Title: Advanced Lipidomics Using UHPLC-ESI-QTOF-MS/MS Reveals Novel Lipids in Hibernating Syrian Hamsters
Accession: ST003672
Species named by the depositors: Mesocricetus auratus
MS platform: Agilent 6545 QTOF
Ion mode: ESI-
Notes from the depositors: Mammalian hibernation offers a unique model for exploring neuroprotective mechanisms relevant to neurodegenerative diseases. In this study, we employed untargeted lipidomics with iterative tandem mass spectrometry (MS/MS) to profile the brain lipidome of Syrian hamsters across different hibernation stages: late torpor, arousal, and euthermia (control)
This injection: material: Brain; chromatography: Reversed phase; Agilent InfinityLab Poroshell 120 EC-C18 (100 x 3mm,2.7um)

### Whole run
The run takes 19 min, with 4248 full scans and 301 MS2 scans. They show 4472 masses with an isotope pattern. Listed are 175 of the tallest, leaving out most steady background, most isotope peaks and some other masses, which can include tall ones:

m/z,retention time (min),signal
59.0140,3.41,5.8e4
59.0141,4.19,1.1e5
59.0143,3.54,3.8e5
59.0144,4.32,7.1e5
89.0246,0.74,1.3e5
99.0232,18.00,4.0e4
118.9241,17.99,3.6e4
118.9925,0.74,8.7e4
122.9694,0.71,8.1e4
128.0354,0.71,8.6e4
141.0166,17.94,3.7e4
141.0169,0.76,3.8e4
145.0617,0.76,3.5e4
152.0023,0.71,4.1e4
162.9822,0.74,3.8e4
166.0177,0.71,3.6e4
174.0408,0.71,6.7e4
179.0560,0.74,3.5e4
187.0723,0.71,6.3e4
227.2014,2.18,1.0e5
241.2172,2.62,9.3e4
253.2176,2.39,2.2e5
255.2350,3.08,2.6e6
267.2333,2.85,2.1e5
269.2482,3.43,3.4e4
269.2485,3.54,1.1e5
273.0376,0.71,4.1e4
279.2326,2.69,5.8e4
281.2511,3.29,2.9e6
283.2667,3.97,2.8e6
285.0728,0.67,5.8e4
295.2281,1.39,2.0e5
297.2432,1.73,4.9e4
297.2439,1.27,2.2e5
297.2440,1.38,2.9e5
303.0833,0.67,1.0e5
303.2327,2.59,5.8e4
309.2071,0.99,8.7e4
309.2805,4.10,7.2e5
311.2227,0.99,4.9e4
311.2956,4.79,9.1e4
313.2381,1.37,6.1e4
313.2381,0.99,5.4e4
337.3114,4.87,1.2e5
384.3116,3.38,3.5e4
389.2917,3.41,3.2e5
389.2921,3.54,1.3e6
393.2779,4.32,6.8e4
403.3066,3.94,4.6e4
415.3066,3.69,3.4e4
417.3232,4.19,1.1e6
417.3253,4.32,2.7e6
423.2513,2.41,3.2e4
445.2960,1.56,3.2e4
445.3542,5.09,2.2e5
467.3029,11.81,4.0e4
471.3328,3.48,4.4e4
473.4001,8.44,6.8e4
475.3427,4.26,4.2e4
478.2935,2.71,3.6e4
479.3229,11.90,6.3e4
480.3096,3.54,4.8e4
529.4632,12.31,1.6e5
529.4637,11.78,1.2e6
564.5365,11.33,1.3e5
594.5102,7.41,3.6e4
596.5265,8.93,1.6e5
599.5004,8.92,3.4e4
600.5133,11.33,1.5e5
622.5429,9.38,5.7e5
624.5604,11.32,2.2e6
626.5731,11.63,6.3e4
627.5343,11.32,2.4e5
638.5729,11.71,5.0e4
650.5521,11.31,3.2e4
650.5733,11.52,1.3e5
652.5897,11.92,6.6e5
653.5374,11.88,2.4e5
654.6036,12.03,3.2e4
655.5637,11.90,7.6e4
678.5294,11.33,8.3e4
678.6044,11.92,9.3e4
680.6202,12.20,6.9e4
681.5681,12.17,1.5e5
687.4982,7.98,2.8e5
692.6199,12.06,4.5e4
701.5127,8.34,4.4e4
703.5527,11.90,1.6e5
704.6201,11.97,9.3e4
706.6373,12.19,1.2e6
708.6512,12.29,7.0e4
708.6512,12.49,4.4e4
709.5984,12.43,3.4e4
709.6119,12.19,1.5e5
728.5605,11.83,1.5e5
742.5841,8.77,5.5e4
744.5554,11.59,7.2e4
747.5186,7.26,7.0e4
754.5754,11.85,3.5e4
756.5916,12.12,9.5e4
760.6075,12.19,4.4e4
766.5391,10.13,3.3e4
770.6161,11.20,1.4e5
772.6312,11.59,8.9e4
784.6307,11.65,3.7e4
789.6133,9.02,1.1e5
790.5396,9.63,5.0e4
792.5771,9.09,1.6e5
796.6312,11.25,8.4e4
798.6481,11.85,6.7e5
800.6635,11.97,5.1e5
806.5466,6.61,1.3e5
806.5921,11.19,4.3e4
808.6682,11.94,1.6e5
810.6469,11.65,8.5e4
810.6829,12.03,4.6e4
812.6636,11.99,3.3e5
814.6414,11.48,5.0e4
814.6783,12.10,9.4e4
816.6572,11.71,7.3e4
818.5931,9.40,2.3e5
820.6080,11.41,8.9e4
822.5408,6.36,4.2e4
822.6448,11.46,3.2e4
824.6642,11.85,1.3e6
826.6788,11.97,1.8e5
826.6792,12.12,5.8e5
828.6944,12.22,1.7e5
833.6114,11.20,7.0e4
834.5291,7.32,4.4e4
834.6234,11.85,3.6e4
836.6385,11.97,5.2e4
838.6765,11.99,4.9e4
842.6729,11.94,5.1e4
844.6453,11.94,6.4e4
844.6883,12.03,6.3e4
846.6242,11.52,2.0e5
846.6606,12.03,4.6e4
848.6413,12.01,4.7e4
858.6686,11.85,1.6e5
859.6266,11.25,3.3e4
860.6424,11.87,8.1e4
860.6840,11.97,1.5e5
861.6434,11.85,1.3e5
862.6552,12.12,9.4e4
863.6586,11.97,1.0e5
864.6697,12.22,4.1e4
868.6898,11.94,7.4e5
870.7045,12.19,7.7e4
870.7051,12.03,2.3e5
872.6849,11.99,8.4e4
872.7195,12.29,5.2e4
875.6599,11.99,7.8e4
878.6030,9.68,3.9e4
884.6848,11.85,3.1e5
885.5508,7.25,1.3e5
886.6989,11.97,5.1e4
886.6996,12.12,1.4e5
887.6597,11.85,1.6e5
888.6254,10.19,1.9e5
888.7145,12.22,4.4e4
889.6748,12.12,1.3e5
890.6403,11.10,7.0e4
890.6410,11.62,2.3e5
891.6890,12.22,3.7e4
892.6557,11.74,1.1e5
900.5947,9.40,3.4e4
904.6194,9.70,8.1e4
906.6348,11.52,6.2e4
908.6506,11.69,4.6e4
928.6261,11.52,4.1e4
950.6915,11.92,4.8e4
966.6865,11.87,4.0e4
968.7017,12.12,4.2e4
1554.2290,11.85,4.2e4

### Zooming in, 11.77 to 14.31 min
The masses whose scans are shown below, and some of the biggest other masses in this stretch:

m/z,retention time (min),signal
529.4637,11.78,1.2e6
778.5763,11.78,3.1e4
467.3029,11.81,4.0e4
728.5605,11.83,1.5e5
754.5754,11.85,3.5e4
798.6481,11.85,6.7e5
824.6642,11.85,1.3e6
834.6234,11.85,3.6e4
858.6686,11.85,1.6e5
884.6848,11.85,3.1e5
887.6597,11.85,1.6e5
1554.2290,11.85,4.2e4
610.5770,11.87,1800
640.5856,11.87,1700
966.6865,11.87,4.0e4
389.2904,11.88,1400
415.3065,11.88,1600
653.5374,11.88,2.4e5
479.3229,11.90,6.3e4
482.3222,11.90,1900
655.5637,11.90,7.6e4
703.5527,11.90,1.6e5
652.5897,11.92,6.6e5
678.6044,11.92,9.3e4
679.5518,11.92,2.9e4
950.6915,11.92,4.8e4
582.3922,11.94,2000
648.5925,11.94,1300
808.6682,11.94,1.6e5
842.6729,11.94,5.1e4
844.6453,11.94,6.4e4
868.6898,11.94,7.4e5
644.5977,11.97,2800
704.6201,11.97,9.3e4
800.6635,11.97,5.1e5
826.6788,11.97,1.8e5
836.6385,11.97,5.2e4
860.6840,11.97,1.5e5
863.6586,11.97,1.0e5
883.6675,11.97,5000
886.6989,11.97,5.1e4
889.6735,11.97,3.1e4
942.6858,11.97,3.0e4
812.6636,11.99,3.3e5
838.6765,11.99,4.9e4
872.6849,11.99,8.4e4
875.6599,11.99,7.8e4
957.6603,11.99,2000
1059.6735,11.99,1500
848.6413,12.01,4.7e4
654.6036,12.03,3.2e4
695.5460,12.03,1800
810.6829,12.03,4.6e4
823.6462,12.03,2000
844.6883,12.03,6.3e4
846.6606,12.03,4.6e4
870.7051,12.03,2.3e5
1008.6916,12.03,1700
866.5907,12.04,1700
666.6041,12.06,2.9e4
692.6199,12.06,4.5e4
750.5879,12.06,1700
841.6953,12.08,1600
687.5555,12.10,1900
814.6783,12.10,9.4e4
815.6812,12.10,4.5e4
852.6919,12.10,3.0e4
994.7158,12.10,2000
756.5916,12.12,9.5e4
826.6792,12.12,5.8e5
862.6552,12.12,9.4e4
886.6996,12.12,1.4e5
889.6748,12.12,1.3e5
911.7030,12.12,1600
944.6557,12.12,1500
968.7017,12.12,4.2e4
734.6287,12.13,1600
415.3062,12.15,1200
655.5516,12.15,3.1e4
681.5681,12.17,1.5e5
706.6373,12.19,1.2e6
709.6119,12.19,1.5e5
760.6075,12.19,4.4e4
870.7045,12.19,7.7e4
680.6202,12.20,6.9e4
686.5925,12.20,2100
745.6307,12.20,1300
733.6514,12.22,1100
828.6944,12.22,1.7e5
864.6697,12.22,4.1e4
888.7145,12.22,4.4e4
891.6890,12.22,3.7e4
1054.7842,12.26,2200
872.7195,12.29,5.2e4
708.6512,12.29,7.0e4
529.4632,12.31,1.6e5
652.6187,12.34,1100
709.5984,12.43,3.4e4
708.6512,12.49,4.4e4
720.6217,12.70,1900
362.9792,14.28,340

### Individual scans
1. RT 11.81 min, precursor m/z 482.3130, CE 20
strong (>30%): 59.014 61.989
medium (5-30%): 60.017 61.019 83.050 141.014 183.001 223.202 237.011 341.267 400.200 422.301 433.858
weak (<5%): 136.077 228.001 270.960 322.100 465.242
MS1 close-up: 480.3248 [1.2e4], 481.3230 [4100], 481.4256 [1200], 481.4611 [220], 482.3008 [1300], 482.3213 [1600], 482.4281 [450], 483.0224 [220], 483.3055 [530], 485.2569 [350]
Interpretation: Best ion formula, uncertain: C26H44NO7-.
Peak formulas, by exact mass:
- m/z 59.014 C2H3O2-
- m/z 83.050 C5H7O-
- m/z 136.077 C8H10NO-
- m/z 341.267 C20H37O4- (C6H7NO3 lost)

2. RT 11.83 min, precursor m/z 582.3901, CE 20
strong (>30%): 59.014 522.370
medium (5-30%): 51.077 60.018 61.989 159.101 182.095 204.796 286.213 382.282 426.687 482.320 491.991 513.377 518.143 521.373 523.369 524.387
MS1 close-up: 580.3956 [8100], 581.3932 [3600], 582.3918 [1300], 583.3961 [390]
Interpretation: Mass differences fit C2H4O2 to 522.370. Small ions: 59.014 C2H3O2-.

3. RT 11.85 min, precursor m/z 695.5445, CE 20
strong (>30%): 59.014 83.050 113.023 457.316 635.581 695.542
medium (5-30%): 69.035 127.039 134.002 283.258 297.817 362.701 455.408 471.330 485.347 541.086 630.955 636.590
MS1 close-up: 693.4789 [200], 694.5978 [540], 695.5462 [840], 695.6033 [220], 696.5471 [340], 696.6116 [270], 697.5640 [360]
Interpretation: Tentative formulas, best first: C41H75O8- 0.67. Top candidate: [M-H]- of C41H76O8. If C41H75O8-: fragment formulas: 485.347 C27H49O7-, 471.330 C26H47O7-, 457.316 C25H45O7-, 455.408 C28H55O4-, 127.039 C6H7O3-, 113.023 C5H5O3-, 83.050 C5H7O-, 69.035 C4H5O-, 59.014 C2H3O2-.

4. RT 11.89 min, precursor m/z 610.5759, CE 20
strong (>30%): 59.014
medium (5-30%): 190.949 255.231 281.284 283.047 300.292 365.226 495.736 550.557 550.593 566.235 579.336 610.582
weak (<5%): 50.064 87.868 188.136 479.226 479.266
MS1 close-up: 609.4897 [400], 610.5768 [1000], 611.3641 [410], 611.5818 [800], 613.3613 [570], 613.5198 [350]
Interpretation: Tentative formulas, best first: C38H76NO4- 0.44. Small ions: 59.014 C2H3O2-.

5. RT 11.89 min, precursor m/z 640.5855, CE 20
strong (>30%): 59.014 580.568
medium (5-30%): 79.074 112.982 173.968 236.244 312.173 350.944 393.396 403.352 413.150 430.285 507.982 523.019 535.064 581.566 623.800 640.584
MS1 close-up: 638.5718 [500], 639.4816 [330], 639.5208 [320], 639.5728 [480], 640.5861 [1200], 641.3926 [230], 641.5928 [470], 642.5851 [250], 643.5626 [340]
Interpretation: Best ion formula, uncertain: C39H78NO5-.
Peak formulas, by exact mass:
- m/z 59.014 C2H3O2-
- m/z 580.568 C37H74NO3- (C2H4O2 lost)
- m/z 640.584 C39H78NO5- precursor

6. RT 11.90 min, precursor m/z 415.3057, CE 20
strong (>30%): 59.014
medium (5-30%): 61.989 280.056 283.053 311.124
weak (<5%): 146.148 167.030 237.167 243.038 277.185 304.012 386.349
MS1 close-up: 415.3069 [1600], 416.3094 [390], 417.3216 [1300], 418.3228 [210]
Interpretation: Best ion formula, uncertain: C23H43O6-.
Peak formulas, by exact mass:
- m/z 59.014 C2H3O2-

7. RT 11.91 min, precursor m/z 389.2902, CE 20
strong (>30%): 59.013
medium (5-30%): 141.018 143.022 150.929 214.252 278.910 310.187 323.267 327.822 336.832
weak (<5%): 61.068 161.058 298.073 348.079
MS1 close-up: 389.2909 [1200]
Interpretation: Best ion formula, uncertain: C21H41O6-.
Peak formulas, by exact mass:
- m/z 59.013 C2H3O2-
- m/z 141.018 C6H5O4-

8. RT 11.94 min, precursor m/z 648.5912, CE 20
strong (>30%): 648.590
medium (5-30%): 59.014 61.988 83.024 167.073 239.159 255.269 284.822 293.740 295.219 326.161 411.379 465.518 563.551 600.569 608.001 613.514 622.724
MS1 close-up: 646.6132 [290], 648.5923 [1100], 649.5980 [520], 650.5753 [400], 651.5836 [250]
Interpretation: Small ions: 83.024 C3H3N2O-, 59.014 C2H3O2-.

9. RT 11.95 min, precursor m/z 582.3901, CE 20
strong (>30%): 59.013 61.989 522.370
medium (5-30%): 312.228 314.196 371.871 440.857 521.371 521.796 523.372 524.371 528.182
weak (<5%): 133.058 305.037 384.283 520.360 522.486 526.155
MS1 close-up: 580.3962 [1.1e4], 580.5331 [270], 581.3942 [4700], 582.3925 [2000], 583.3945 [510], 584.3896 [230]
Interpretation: Mass differences fit C2H4O2 to 522.370. Small ions: 59.013 C2H3O2-.

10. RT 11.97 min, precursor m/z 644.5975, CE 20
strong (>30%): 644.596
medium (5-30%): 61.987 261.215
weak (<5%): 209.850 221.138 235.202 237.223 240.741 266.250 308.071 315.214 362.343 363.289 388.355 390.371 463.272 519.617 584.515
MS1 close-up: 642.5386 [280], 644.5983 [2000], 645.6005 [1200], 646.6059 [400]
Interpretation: Unknown.

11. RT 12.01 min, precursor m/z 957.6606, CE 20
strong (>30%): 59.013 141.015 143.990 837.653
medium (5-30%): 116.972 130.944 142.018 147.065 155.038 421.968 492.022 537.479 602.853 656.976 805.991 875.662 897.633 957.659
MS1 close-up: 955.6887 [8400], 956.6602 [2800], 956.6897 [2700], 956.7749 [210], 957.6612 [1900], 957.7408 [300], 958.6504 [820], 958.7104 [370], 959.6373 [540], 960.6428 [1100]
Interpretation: Mass differences fit C2H4O2 to 897.633. Small ions: 59.013 C2H3O2-.

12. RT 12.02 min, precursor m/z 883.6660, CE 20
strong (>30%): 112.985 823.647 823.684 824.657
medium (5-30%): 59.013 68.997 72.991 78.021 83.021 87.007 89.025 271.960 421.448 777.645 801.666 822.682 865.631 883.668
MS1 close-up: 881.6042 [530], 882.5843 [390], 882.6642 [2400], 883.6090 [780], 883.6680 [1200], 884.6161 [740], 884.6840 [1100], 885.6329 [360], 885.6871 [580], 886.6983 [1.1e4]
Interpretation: Mass differences fit C2H4O2 to 823.647. Small ions: 87.007 C3H3O3-, 59.013 C2H3O2-.

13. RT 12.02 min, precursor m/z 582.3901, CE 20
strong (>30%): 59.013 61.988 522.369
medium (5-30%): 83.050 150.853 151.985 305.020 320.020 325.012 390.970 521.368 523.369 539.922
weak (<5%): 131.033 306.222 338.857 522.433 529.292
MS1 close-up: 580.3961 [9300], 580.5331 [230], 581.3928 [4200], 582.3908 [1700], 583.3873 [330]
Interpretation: Tentative formulas, best first: C28H56NO11- 0.14. Mass differences fit C2H4O2 to 522.369. Small ions: 59.013 C2H3O2-.

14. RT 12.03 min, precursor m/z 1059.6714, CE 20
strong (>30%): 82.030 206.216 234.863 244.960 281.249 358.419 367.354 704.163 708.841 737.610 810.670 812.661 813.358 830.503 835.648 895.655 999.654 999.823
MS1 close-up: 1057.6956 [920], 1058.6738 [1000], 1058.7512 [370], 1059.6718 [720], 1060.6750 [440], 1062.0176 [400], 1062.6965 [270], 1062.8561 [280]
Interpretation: Mass differences fit C2H4O2 to 999.654. Small ions: 82.030 C4H4NO-.

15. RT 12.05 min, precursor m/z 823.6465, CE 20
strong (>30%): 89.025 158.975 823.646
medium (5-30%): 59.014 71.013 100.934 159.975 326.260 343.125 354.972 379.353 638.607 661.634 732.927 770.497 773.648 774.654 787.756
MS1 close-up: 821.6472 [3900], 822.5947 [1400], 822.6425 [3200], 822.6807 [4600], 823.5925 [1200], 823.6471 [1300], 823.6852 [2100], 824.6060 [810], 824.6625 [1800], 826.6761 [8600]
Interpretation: Small ions: 71.013 C3H3O2-, 59.014 C2H3O2-. The spectrum may be mixed.

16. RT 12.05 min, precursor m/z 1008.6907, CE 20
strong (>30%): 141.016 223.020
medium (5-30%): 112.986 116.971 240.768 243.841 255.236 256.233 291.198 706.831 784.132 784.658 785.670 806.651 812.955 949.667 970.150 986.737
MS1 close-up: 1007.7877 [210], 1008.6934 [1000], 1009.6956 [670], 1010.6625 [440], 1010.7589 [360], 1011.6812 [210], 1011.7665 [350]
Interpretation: Best ion formula, uncertain: C56H99NO12P-.

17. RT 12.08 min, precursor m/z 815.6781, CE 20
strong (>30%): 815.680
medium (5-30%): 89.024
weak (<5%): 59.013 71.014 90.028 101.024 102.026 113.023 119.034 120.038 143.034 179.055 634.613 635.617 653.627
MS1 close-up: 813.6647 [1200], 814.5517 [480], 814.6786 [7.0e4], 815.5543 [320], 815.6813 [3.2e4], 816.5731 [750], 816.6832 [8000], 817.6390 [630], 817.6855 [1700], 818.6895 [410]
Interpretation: Mass differences fit C6H12O6 to 635.617. Small ions: 71.014 C3H3O2-, 59.013 C2H3O2-.

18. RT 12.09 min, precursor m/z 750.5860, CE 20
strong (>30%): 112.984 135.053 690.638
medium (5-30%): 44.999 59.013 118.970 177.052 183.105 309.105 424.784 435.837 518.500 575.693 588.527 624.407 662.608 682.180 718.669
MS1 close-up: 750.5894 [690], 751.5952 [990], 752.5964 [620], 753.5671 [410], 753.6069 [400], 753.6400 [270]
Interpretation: Mass differences fit C6H10O5 to 588.527. Small ions: 59.013 C2H3O2-.

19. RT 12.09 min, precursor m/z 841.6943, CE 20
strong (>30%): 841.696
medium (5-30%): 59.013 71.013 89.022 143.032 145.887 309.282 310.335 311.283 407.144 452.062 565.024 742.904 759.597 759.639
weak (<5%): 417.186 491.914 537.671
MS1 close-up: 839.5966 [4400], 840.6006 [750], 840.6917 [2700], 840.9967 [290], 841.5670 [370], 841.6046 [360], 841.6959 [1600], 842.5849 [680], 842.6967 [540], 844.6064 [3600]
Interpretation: Small ions: 71.013 C3H3O2-, 59.013 C2H3O2-.

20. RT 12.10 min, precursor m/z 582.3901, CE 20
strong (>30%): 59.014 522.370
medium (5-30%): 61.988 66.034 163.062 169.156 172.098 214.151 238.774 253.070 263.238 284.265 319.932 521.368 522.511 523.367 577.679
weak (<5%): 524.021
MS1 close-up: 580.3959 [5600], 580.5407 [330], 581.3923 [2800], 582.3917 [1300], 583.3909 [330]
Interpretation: Mass differences fit C2H4O2 to 522.370. Small ions: 59.014 C2H3O2-.

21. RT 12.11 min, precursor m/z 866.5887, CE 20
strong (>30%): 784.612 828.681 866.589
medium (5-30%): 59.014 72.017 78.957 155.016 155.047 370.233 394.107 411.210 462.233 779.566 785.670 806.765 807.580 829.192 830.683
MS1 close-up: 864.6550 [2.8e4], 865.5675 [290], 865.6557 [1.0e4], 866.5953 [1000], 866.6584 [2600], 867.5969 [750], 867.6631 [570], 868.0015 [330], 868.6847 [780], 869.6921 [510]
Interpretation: Best ion formula, uncertain: C46H86NNaO10P-. Another ion of the same compound would help confirm this. The spectrum may be mixed.

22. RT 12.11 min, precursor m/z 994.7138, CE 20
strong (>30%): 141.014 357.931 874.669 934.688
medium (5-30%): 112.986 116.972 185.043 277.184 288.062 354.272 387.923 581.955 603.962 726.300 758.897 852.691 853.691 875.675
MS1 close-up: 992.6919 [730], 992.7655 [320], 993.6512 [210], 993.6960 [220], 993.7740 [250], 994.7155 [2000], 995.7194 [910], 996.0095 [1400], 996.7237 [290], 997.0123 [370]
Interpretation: Best ion formula, uncertain: C56H101NO11P-.
Peak formulas, by exact mass:
- m/z 112.986 C4HO4-
- m/z 288.062 C11H15NO6P-
- m/z 853.691 C54H93O7- (C2H8NO4P lost)
- m/z 875.675 C49H96O10P- (C7H5NO lost)
- m/z 934.688 C54H97NO9P- (C2H4O2 lost)

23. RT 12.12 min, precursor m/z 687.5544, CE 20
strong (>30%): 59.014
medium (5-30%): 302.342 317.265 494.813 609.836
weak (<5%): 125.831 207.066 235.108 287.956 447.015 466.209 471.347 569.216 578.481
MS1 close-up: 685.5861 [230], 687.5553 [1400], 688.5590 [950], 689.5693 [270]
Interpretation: Tentative formulas, best first: C38H75N2O8- 0.25. Small ions: 59.014 C2H3O2-.

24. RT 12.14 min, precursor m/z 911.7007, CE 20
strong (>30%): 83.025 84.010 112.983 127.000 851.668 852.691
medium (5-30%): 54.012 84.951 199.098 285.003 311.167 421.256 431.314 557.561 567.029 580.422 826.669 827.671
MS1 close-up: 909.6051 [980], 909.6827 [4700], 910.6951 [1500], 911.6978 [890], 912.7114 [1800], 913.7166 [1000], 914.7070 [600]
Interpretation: Small ions: 84.010 C3H2NO2-, 83.025 C3H3N2O-.

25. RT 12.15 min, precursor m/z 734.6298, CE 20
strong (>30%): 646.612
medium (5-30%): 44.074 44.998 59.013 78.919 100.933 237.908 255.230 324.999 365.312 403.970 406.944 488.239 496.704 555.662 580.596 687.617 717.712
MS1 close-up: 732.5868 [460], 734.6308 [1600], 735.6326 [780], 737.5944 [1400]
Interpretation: Tentative formulas, best first: C45H84NO6- 0.27. Small ions: 59.013 C2H3O2-.

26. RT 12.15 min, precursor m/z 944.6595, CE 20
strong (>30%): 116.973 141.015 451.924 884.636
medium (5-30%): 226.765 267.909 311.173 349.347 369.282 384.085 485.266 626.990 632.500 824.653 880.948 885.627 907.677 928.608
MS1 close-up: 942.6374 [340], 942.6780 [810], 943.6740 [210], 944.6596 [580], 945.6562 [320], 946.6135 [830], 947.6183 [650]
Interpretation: Best ion formula, uncertain: C51H95NO12P-. Some main peaks are unassigned, so the spectrum may be mixed.

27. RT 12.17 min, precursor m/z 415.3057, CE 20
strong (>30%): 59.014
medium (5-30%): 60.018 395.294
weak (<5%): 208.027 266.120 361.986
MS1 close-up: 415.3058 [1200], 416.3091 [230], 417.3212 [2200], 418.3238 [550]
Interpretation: Best ion formula, uncertain: C23H43O6-.
Peak formulas, by exact mass:
- m/z 59.014 C2H3O2-

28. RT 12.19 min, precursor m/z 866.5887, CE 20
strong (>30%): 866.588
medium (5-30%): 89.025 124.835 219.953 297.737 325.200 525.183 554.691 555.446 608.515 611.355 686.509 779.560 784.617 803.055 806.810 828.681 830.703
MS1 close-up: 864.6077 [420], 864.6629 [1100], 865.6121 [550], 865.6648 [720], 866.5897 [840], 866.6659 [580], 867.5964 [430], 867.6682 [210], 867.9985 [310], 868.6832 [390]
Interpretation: Best ion formula, uncertain: C46H86NNaO10P-. Another ion of the same compound would help confirm this.

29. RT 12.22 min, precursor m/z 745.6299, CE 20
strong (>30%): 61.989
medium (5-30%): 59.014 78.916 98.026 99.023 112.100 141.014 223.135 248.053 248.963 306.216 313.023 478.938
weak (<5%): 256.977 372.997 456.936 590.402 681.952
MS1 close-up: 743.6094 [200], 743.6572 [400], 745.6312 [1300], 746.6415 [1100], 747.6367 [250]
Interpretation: Tentative formulas, best first: C42H85N2O8- 0.12. Small ions: 98.026 C4H4NO2-, 59.014 C2H3O2-.

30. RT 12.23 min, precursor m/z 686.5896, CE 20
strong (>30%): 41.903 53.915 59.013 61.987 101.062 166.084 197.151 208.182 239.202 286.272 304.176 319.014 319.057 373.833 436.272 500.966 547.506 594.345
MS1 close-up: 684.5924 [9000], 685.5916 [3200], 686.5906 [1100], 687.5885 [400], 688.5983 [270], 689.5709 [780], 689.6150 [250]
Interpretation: Small ions: 101.062 C5H9O2-, 59.013 C2H3O2-.

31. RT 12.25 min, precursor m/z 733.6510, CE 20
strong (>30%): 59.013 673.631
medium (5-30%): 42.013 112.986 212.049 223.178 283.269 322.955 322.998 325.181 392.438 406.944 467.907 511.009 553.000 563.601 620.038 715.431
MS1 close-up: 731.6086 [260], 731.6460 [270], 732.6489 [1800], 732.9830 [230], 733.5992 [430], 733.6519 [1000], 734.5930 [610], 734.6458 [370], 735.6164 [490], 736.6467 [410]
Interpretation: Mass differences fit C2H4O2 to 673.631. Small ions: 59.013 C2H3O2-.

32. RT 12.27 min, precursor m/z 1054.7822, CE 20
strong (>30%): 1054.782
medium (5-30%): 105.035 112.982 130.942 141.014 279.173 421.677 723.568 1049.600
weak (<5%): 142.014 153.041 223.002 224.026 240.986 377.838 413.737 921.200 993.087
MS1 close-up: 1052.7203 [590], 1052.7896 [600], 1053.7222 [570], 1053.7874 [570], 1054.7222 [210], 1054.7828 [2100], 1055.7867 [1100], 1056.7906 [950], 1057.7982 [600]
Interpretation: Small ions: 142.014 C5H4NO4-.

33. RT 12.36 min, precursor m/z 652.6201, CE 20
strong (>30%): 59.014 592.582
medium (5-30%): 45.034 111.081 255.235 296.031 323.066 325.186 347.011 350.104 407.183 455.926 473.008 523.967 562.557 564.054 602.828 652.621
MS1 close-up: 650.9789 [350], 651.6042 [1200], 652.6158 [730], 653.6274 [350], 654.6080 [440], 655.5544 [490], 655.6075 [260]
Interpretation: Tentative formulas, best first: C41H82NO4- 0.23. Small ions: 59.014 C2H3O2-, 45.034 C2H5O-.

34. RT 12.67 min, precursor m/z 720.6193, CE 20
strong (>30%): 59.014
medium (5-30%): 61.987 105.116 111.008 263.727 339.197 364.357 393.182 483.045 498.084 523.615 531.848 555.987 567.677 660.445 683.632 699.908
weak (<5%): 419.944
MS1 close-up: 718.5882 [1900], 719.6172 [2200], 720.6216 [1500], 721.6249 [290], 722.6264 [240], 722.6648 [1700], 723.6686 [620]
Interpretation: Tentative formulas, best first: C44H82NO6- 0.14. Small ions: 59.014 C2H3O2-.

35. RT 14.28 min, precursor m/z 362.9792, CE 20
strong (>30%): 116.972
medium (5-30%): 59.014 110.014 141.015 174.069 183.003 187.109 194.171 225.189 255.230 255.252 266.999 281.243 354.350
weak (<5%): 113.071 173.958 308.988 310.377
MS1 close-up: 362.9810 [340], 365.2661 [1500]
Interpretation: Tentative formulas, best first: C14H8ClN4O2S2- 0.19. Small ions: 59.014 C2H3O2-.

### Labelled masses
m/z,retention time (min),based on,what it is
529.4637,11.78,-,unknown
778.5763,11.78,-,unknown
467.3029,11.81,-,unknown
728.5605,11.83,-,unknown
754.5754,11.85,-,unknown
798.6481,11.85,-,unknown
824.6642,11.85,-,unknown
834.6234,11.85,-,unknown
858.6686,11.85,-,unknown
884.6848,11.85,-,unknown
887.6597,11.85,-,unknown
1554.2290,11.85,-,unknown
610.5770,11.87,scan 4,unknown
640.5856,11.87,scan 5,tentatively C39H78NO5-
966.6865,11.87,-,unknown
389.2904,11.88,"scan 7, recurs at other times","tentatively C21H41O6- (perhaps background, or a peak's tail)"
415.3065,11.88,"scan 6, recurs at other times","tentatively C23H43O6- (perhaps background, or a peak's tail)"
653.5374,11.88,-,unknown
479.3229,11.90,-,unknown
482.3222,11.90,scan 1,tentatively C26H44NO7-
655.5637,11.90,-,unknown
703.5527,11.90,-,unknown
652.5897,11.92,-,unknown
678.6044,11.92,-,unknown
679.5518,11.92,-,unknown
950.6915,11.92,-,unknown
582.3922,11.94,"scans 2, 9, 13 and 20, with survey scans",probably an isotope peak of 579.3935
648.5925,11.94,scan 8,unknown
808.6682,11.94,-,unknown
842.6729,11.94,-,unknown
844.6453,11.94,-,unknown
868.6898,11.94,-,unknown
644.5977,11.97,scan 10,unknown
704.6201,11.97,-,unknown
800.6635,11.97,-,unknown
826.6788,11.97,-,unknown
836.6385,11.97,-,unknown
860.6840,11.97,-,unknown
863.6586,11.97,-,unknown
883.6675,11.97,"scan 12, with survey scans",probably an isotope peak of 882.6646
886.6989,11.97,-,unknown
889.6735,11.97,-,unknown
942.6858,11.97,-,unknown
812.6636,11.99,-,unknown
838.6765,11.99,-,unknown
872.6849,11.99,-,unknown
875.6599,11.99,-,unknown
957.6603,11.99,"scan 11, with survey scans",probably an isotope peak of 956.6581
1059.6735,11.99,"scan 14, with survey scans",probably an isotope peak of 1058.6711
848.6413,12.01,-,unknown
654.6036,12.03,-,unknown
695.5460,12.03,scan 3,unknown
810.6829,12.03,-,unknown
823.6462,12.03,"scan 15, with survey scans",probably an isotope peak of 820.6431
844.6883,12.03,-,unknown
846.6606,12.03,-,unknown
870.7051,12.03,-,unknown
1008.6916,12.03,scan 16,tentatively C56H99NO12P-
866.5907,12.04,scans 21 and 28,tentatively C46H86NNaO10P- (the spectrum may be mixed)
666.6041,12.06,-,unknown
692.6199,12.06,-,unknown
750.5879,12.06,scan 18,unknown
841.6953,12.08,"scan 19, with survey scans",probably an isotope peak of 840.6916
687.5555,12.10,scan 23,unknown
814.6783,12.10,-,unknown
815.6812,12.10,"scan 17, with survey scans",probably an isotope peak of 814.6783
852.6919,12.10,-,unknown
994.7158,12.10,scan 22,tentatively C56H101NO11P-
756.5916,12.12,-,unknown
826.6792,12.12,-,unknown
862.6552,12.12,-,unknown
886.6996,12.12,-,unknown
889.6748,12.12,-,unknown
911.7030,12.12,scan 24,unknown
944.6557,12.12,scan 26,tentatively C51H95NO12P- (the spectrum may be mixed)
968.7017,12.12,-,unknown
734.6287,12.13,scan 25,unknown
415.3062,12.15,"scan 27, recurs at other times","tentatively C23H43O6- (perhaps background, or a peak's tail)"
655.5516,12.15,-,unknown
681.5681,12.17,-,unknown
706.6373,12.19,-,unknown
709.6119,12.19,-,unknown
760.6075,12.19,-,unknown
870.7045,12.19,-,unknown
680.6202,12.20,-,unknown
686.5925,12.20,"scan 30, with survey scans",probably an isotope peak of 684.5910
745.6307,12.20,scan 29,unknown
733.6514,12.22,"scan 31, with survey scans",probably an isotope peak of 732.6495
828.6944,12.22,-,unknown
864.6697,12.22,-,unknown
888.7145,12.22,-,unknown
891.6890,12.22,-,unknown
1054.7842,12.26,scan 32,unknown
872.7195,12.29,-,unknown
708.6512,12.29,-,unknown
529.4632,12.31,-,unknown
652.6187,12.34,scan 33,unknown
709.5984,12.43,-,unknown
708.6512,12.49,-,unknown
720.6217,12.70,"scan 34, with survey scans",probably an isotope peak of 719.6176
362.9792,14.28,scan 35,unknown